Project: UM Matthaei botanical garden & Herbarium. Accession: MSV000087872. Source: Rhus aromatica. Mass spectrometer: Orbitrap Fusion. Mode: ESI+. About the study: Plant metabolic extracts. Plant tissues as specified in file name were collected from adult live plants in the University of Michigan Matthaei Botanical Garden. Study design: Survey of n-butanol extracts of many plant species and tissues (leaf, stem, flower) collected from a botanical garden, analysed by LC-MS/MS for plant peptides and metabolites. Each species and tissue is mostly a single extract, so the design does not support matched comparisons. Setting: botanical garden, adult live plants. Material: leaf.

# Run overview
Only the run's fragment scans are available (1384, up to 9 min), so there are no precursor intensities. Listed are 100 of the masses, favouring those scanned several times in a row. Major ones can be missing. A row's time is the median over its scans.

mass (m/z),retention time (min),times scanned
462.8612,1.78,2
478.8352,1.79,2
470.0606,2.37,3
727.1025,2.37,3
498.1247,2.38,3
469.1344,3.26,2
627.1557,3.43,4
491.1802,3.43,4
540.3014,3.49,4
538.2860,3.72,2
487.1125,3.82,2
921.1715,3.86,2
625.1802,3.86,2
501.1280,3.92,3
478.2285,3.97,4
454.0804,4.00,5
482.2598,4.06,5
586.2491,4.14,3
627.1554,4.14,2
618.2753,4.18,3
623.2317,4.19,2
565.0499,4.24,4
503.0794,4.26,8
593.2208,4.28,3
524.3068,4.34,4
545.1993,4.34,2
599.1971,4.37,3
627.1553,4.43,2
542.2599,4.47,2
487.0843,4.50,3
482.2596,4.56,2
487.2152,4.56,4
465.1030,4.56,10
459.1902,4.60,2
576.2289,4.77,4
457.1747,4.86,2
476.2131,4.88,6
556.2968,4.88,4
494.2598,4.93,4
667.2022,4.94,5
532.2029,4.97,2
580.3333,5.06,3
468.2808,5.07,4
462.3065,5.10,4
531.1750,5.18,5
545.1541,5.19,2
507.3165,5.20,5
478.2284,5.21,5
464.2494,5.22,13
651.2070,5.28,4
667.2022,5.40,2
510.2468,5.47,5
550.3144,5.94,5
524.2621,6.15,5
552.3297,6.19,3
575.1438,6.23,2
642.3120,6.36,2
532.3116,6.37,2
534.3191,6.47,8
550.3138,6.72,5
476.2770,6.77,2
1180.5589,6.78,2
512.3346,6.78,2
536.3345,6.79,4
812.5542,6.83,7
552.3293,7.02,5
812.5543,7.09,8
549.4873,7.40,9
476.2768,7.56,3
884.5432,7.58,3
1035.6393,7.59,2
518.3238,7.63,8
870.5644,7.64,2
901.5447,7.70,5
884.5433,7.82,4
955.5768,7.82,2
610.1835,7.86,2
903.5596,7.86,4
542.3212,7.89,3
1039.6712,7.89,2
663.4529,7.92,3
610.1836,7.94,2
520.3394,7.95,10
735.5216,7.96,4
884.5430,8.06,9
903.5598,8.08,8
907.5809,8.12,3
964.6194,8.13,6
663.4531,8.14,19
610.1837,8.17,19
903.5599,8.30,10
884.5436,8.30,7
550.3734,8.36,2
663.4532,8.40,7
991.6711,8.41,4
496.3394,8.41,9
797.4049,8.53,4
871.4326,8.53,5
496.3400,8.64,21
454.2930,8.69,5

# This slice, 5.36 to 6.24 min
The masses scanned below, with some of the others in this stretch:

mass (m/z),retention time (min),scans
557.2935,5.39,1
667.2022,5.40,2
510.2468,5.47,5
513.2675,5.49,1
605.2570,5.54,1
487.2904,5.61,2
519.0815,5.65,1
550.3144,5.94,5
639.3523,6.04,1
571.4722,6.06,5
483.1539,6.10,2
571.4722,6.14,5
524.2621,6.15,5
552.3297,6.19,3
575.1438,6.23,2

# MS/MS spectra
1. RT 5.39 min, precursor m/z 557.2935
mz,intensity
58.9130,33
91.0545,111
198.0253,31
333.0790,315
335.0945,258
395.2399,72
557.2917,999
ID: Best ion formula, uncertain: C26H46NaO11+.
Peak formulas, by exact mass:
- 91.0545 = C7H7+
- 333.0790 = C11H18NaO10+
- 335.0945 = C11H20NaO10+
- 557.2917 = precursor
Possible structures for C26H46O11 [M+Na]+ (probability):
- 0.14 CC1(O)CCCC2(C)CCC(C(C)(C)OC3OC(COC4OCC(O)(CO)C4O)C(O)C(O)C3O)CC12
- 0.08 CC1(O)CCCC2(C)CCC(C(C)(C)OC3OC(COC4OCC(O)C(O)C4O)C(O)C(O)C3O)CC12
- 0.04 C=CC(C)(CCC=C(C)CCC(O)C(C)C)OC1OC(CO)C(OC2OCC(O)C(O)C2O)C(O)C1O (in silico)
- 0.74 other

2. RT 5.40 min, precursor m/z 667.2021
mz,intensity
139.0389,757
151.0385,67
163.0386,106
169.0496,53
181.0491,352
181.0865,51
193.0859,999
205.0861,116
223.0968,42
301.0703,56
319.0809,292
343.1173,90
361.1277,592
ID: Likely formula C34H34O14 ([M+H]+, ion C34H35O14+). Likely class: Flavonoids.
Peak formulas, by exact mass:
- 139.0389 = C7H7O3+
- 151.0385 = C8H7O3+
- 163.0386 = C9H7O3+
- 169.0496 = C8H9O4+
- 181.0491 = C9H9O4+
- 181.0865 = C10H13O3+
- 193.0859 = C11H13O3+
- 205.0861 = C12H13O3+
- 223.0968 = C12H15O4+
- 319.0809 = C16H15O7+
- 343.1173 = C19H19O6+

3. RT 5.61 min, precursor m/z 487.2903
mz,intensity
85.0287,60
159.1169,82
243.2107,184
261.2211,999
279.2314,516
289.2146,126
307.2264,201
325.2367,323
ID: Best ion formula, uncertain: C25H43O9+.
Peak formulas, by exact mass:
- 85.0287 = C4H5O2+
- 159.1169 = C12H15+
- 243.2107 = C18H27+
- 261.2211 = C18H29O+
- 307.2264 = C19H31O3+

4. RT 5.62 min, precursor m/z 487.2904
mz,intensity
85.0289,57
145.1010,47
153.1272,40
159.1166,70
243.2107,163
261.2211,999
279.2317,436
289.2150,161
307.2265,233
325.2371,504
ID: Best ion formula, uncertain: C25H43O9+.
Peak formulas, by exact mass:
- 85.0289 = C4H5O2+
- 145.1010 = C11H13+
- 153.1272 = C10H17O+
- 159.1166 = C12H15+
- 243.2107 = C18H27+
- 261.2211 = C18H29O+
- 279.2317 = C18H31O2+
- 307.2265 = C19H31O3+
- 325.2371 = C19H33O4+

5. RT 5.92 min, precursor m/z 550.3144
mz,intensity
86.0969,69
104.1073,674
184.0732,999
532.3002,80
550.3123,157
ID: Composition C26H49NO9P+; not identified further. Likely class: Glycerophospholipids.
Peak formulas, by exact mass:
- 86.0969 = C5H12N+
- 104.1073 = C5H14NO+
- 184.0732 = C5H15NO4P+
- 550.3123 = precursor

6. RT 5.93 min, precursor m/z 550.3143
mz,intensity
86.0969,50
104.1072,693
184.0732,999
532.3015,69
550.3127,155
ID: Likely formula C26H48NO9P ([M+H]+, ion C26H49NO9P+). Likely class: Glycerophospholipids.
Peak formulas, by exact mass:
- 86.0969 = C5H12N+
- 104.1072 = C5H14NO+
- 184.0732 = C5H15NO4P+
- 550.3127 = precursor

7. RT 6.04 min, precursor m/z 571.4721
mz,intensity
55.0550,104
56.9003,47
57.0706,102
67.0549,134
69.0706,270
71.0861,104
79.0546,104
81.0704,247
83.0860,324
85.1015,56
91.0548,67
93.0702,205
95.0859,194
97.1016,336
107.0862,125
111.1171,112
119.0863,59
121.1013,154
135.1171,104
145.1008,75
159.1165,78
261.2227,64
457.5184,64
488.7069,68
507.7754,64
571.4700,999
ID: Tentative formulas, best first: C37H63O4+ 0.88. If C37H63O4+: assigned ions: 261.2227 C18H29O+, 159.1165 C12H15+, 145.1008 C11H13+, 135.1171 C10H15+, 121.1013 C9H13+, 119.0863 C9H11+, 111.1171 C8H15+, 107.0862 C8H11+, 97.1016 C7H13+, 95.0859 C7H11+, 93.0702 C7H9+, 91.0548 C7H7+, 85.1015 C6H13+, 83.0860 C6H11+, 81.0704 C6H9+, 79.0546 C6H7+, 71.0861 C5H11+, 69.0706 C5H9+, 67.0549 C5H7+, 57.0706 C4H9+, 55.0550 C4H7+.

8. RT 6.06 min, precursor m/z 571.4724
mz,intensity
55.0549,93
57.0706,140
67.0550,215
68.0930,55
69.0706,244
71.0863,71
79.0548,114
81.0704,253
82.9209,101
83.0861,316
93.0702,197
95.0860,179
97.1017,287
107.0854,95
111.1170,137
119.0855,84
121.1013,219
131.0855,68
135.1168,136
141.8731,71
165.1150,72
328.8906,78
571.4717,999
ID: Best ion formula, uncertain: C37H63O4+.
Peak formulas, by exact mass:
- 55.0549 = C4H7+
- 57.0706 = C4H9+
- 67.0550 = C5H7+
- 69.0706 = C5H9+
- 71.0863 = C5H11+
- 79.0548 = C6H7+
- 81.0704 = C6H9+
- 83.0861 = C6H11+
- 93.0702 = C7H9+
- 95.0860 = C7H11+
- 97.1017 = C7H13+
- 107.0854 = C8H11+
- 111.1170 = C8H15+
- 119.0855 = C9H11+
- 121.1013 = C9H13+
- 131.0855 = C10H11+
- 135.1168 = C10H15+
- 571.4717 = precursor

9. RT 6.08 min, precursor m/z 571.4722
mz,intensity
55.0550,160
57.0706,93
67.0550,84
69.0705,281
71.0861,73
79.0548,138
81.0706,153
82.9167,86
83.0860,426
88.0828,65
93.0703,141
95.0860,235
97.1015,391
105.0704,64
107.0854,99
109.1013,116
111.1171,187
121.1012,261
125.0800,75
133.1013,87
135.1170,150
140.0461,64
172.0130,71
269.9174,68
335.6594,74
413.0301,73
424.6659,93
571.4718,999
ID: Best ion formula, uncertain: C37H63O4+.
Peak formulas, by exact mass:
- 55.0550 = C4H7+
- 57.0706 = C4H9+
- 67.0550 = C5H7+
- 69.0705 = C5H9+
- 71.0861 = C5H11+
- 79.0548 = C6H7+
- 81.0706 = C6H9+
- 83.0860 = C6H11+
- 93.0703 = C7H9+
- 95.0860 = C7H11+
- 97.1015 = C7H13+
- 105.0704 = C8H9+
- 107.0854 = C8H11+
- 109.1013 = C8H13+
- 111.1171 = C8H15+
- 121.1012 = C9H13+
- 133.1013 = C10H13+
- 135.1170 = C10H15+
- 571.4718 = precursor

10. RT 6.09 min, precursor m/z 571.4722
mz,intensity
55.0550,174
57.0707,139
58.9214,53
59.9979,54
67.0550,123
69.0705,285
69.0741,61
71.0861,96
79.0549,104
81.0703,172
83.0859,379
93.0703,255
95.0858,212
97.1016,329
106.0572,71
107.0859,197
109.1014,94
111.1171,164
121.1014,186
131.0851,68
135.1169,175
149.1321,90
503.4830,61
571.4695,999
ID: Tentative formulas, best first: C37H63O4+ 0.82. If C37H63O4+: assigned product ions: 149.1321 C11H17+, 135.1169 C10H15+, 131.0851 C10H11+, 121.1014 C9H13+, 111.1171 C8H15+, 109.1014 C8H13+, 107.0859 C8H11+, 97.1016 C7H13+, 95.0858 C7H11+, 93.0703 C7H9+, 83.0859 C6H11+, 81.0703 C6H9+, 79.0549 C6H7+, 71.0861 C5H11+, 69.0705 C5H9+, 67.0550 C5H7+, 57.0707 C4H9+, 55.0550 C4H7+.

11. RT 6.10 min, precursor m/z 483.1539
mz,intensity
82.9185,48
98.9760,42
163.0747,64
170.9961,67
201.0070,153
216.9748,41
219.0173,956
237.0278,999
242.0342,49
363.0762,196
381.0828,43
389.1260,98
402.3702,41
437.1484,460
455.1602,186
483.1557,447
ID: Mass differences fit CO to 455.1602, CH2O2 to 437.1484. Tentative formulas, best first: C20H27N4O8S+ 0.23.

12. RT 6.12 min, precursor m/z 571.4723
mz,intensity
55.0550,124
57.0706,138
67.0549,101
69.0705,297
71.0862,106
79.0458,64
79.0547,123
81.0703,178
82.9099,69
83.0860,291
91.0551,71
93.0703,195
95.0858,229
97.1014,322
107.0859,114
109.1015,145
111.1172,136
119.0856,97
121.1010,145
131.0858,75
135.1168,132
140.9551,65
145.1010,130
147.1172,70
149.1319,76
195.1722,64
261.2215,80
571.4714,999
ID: Best ion formula, uncertain: C37H63O4+.
Peak formulas, by exact mass:
- 55.0550 = C4H7+
- 57.0706 = C4H9+
- 67.0549 = C5H7+
- 69.0705 = C5H9+
- 71.0862 = C5H11+
- 79.0547 = C6H7+
- 81.0703 = C6H9+
- 83.0860 = C6H11+
- 91.0551 = C7H7+
- 93.0703 = C7H9+
- 95.0858 = C7H11+
- 97.1014 = C7H13+
- 107.0859 = C8H11+
- 109.1015 = C8H13+
- 111.1172 = C8H15+
- 119.0856 = C9H11+
- 121.1010 = C9H13+
- 131.0858 = C10H11+
- 135.1168 = C10H15+
- 145.1010 = C11H13+
- 147.1172 = C11H15+
- 149.1319 = C11H17+
- 261.2215 = C18H29O+
- 571.4714 = precursor

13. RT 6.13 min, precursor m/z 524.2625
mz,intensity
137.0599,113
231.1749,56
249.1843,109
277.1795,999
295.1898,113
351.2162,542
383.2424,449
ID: Tentative formulas, best first: C28H39NNaO7+ 0.08.

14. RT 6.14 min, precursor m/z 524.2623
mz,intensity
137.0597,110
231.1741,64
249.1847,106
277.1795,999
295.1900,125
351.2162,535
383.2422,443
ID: Tentative formulas, best first: C28H39NNaO7+ 0.37.

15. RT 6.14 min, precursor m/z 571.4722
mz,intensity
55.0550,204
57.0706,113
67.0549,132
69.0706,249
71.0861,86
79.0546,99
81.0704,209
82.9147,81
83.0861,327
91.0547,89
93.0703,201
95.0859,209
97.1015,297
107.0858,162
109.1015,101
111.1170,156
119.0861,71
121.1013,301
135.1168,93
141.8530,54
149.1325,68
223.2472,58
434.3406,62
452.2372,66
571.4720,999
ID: Best ion formula, uncertain: C37H63O4+.
Peak formulas, by exact mass:
- 55.0550 = C4H7+
- 57.0706 = C4H9+
- 67.0549 = C5H7+
- 69.0706 = C5H9+
- 71.0861 = C5H11+
- 79.0546 = C6H7+
- 81.0704 = C6H9+
- 83.0861 = C6H11+
- 91.0547 = C7H7+
- 93.0703 = C7H9+
- 95.0859 = C7H11+
- 97.1015 = C7H13+
- 107.0858 = C8H11+
- 109.1015 = C8H13+
- 111.1170 = C8H15+
- 119.0861 = C9H11+
- 121.1013 = C9H13+
- 135.1168 = C10H15+
- 149.1325 = C11H17+
- 434.3406 = C27H46O4+•
- 571.4720 = precursor

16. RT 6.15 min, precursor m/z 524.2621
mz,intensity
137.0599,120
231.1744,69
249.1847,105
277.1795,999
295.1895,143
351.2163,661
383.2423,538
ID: Tentative formulas, best first: C28H39NNaO7+ 0.20.

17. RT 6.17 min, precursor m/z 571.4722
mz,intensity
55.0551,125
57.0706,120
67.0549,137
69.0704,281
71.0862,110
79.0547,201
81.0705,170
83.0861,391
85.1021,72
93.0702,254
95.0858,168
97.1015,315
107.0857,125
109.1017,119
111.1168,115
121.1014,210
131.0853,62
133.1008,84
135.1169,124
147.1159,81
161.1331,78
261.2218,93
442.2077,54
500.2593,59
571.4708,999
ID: Best ion formula, uncertain: C37H63O4+.
Peak formulas, by exact mass:
- 55.0551 = C4H7+
- 57.0706 = C4H9+
- 67.0549 = C5H7+
- 69.0704 = C5H9+
- 71.0862 = C5H11+
- 79.0547 = C6H7+
- 81.0705 = C6H9+
- 83.0861 = C6H11+
- 85.1021 = C6H13+
- 93.0702 = C7H9+
- 95.0858 = C7H11+
- 97.1015 = C7H13+
- 107.0857 = C8H11+
- 109.1017 = C8H13+
- 111.1168 = C8H15+
- 121.1014 = C9H13+
- 131.0853 = C10H11+
- 133.1008 = C10H13+
- 135.1169 = C10H15+
- 161.1331 = C12H17+
- 261.2218 = C18H29O+
- 571.4708 = precursor

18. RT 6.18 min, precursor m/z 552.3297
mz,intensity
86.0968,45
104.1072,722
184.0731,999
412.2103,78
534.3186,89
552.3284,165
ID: Tentatively the lipid LPC 18:2;O2 (C26H50NO9P, [M+H]+).
Peak formulas, by exact mass:
- 86.0968 = C5H12N+
- 104.1072 = C5H14NO+
- 184.0731 = C5H15NO4P+
- 412.2103 = C17H35NO8P+
- 534.3186 = C26H49NO8P+
- 552.3284 = precursor

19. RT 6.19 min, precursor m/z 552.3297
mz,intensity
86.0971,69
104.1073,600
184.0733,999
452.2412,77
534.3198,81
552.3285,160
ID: Tentatively the lipid LPC 18:2;O2 (C26H50NO9P, [M+H]+).
Peak formulas, by exact mass:
- 86.0971 = C5H12N+
- 104.1073 = C5H14NO+
- 184.0733 = C5H15NO4P+
- 452.2412 = C20H39NO8P+
- 534.3198 = C26H49NO8P+
- 552.3285 = precursor

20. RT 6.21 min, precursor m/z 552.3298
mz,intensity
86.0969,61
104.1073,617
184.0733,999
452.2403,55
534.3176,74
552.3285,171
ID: Tentatively the lipid LPC 18:2;O2 (C26H50NO9P, [M+H]+).
Peak formulas, by exact mass:
- 86.0969 = C5H12N+
- 104.1073 = C5H14NO+
- 184.0733 = C5H15NO4P+
- 452.2403 = C20H39NO8P+
- 552.3285 = precursor

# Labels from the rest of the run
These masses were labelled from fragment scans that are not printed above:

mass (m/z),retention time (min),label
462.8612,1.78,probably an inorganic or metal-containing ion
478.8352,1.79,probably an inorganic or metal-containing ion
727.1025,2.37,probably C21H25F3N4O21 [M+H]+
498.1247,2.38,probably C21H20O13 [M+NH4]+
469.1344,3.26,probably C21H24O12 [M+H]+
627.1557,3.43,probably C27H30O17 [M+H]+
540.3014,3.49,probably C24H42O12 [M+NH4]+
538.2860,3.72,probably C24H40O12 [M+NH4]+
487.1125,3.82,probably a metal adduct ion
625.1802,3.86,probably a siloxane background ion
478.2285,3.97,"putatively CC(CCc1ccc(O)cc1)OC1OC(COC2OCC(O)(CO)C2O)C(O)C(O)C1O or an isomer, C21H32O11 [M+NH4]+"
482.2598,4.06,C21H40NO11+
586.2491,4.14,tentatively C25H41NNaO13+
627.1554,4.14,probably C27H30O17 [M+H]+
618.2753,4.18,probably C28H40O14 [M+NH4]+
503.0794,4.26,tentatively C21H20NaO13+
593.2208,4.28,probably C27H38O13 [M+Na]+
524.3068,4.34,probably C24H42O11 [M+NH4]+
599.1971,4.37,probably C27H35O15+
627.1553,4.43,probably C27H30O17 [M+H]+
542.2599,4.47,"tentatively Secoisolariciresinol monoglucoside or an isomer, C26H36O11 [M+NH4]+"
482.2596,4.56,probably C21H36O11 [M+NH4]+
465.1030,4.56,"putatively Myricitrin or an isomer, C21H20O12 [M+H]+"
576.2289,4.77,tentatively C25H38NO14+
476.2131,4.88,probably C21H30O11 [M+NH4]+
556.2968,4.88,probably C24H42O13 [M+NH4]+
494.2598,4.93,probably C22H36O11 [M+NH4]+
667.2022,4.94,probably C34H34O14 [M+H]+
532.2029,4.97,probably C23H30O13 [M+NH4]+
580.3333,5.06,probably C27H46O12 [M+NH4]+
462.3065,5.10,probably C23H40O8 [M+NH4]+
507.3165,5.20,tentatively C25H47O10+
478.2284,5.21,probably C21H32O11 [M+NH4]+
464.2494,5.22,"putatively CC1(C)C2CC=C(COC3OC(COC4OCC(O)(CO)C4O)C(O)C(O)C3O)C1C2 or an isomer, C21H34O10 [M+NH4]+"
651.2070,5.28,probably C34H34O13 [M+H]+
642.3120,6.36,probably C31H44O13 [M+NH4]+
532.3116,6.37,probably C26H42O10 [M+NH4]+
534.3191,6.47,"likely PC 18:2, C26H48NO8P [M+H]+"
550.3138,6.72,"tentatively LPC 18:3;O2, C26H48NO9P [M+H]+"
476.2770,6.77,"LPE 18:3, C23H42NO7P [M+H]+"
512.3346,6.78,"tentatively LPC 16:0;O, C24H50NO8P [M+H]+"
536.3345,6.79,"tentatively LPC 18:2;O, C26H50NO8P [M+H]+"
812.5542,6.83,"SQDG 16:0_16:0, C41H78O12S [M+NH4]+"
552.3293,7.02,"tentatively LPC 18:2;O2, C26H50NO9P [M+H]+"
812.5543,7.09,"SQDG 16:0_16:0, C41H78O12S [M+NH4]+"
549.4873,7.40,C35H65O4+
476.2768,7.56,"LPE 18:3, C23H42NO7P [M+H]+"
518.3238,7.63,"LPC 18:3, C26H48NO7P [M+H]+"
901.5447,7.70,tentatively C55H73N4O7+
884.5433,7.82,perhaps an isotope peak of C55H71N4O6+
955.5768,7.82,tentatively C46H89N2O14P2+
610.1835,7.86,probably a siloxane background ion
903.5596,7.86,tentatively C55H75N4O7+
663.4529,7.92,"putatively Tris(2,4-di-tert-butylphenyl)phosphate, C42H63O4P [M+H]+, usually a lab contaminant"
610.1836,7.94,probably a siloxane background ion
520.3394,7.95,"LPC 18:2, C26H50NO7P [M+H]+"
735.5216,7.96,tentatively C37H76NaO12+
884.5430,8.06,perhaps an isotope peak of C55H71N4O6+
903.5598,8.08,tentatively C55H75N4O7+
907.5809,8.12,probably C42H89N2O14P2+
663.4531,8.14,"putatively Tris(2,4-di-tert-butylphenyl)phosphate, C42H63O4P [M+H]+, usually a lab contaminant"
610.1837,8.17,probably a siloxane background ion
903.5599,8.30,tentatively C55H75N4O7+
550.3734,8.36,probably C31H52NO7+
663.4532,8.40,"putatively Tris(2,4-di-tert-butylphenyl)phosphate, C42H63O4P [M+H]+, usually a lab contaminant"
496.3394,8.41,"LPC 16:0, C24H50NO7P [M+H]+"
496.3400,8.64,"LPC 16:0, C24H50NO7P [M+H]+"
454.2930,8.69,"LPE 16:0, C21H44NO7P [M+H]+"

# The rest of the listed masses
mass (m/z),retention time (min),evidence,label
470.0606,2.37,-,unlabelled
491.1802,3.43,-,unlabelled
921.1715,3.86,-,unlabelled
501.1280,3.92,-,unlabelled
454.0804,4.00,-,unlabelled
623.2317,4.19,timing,probably [M+Na]+ of the molecule that gives 618.2753 (C28H40O14)
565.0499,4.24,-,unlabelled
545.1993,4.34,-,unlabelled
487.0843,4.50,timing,probably [M+Na]+ of the molecule that gives 465.1030 (putatively Myricitrin or an isomer)
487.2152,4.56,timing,probably [M+Na]+ of the molecule that gives 482.2596 (C21H36O11)
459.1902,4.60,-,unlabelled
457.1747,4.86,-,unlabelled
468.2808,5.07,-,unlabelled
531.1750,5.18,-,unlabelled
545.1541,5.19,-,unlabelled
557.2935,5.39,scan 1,tentatively C26H46NaO11+
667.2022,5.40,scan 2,probably C34H34O14 [M+H]+
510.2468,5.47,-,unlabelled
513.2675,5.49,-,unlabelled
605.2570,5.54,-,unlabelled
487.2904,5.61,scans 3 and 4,tentatively C25H43O9+
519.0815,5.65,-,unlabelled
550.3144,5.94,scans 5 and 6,probably C26H48NO9P [M+H]+
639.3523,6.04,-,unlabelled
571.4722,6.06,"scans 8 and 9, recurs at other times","tentatively C37H63O4+ (perhaps background, or a peak's tail)"
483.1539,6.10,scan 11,unlabelled
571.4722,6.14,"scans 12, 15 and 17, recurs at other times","tentatively C37H63O4+ (perhaps background, or a peak's tail)"
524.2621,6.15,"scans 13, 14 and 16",unlabelled
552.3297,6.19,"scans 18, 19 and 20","tentatively LPC 18:2;O2, C26H50NO9P [M+H]+"
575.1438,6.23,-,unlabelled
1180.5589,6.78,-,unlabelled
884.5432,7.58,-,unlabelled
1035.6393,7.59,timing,probably [2M+H]+ of the molecule that gives 518.3238 (LPC 18:3)
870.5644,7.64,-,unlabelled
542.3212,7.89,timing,probably [M+Na]+ of the molecule that gives 520.3394 (LPC 18:2)
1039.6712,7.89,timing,probably [2M+H]+ of the molecule that gives 520.3394 (LPC 18:2)
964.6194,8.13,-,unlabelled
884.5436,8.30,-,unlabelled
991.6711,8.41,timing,probably [2M+H]+ of the molecule that gives 496.3394 (LPC 16:0)
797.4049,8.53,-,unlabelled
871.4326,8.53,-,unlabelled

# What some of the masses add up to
- At 4.18 min, 2 masses probably come from one molecule, C28H40O14: 618.2753 [M+NH4]+ and 623.2317 [M+Na]+.
- At 4.56 min, 2 masses probably come from one molecule, C21H36O11: 482.2596 [M+NH4]+ and 487.2152 [M+Na]+.
- At 4.56 min, 2 masses probably come from one molecule, putatively Myricitrin or an isomer (C21H20O12): 465.1030 [M+H]+ and 487.0843 [M+Na]+.
- At 7.63 min, 2 masses probably come from one molecule, LPC 18:3 (C26H48NO7P): 518.3238 [M+H]+ and 1035.6393 [2M+H]+.
- At 7.95 min, 3 masses probably come from one molecule, LPC 18:2 (C26H50NO7P): 520.3394 [M+H]+, 542.3212 [M+Na]+ and 1039.6712 [2M+H]+.
- At 8.41 min, 2 masses probably come from one molecule, LPC 16:0 (C24H50NO7P): 496.3394 [M+H]+ and 991.6711 [2M+H]+.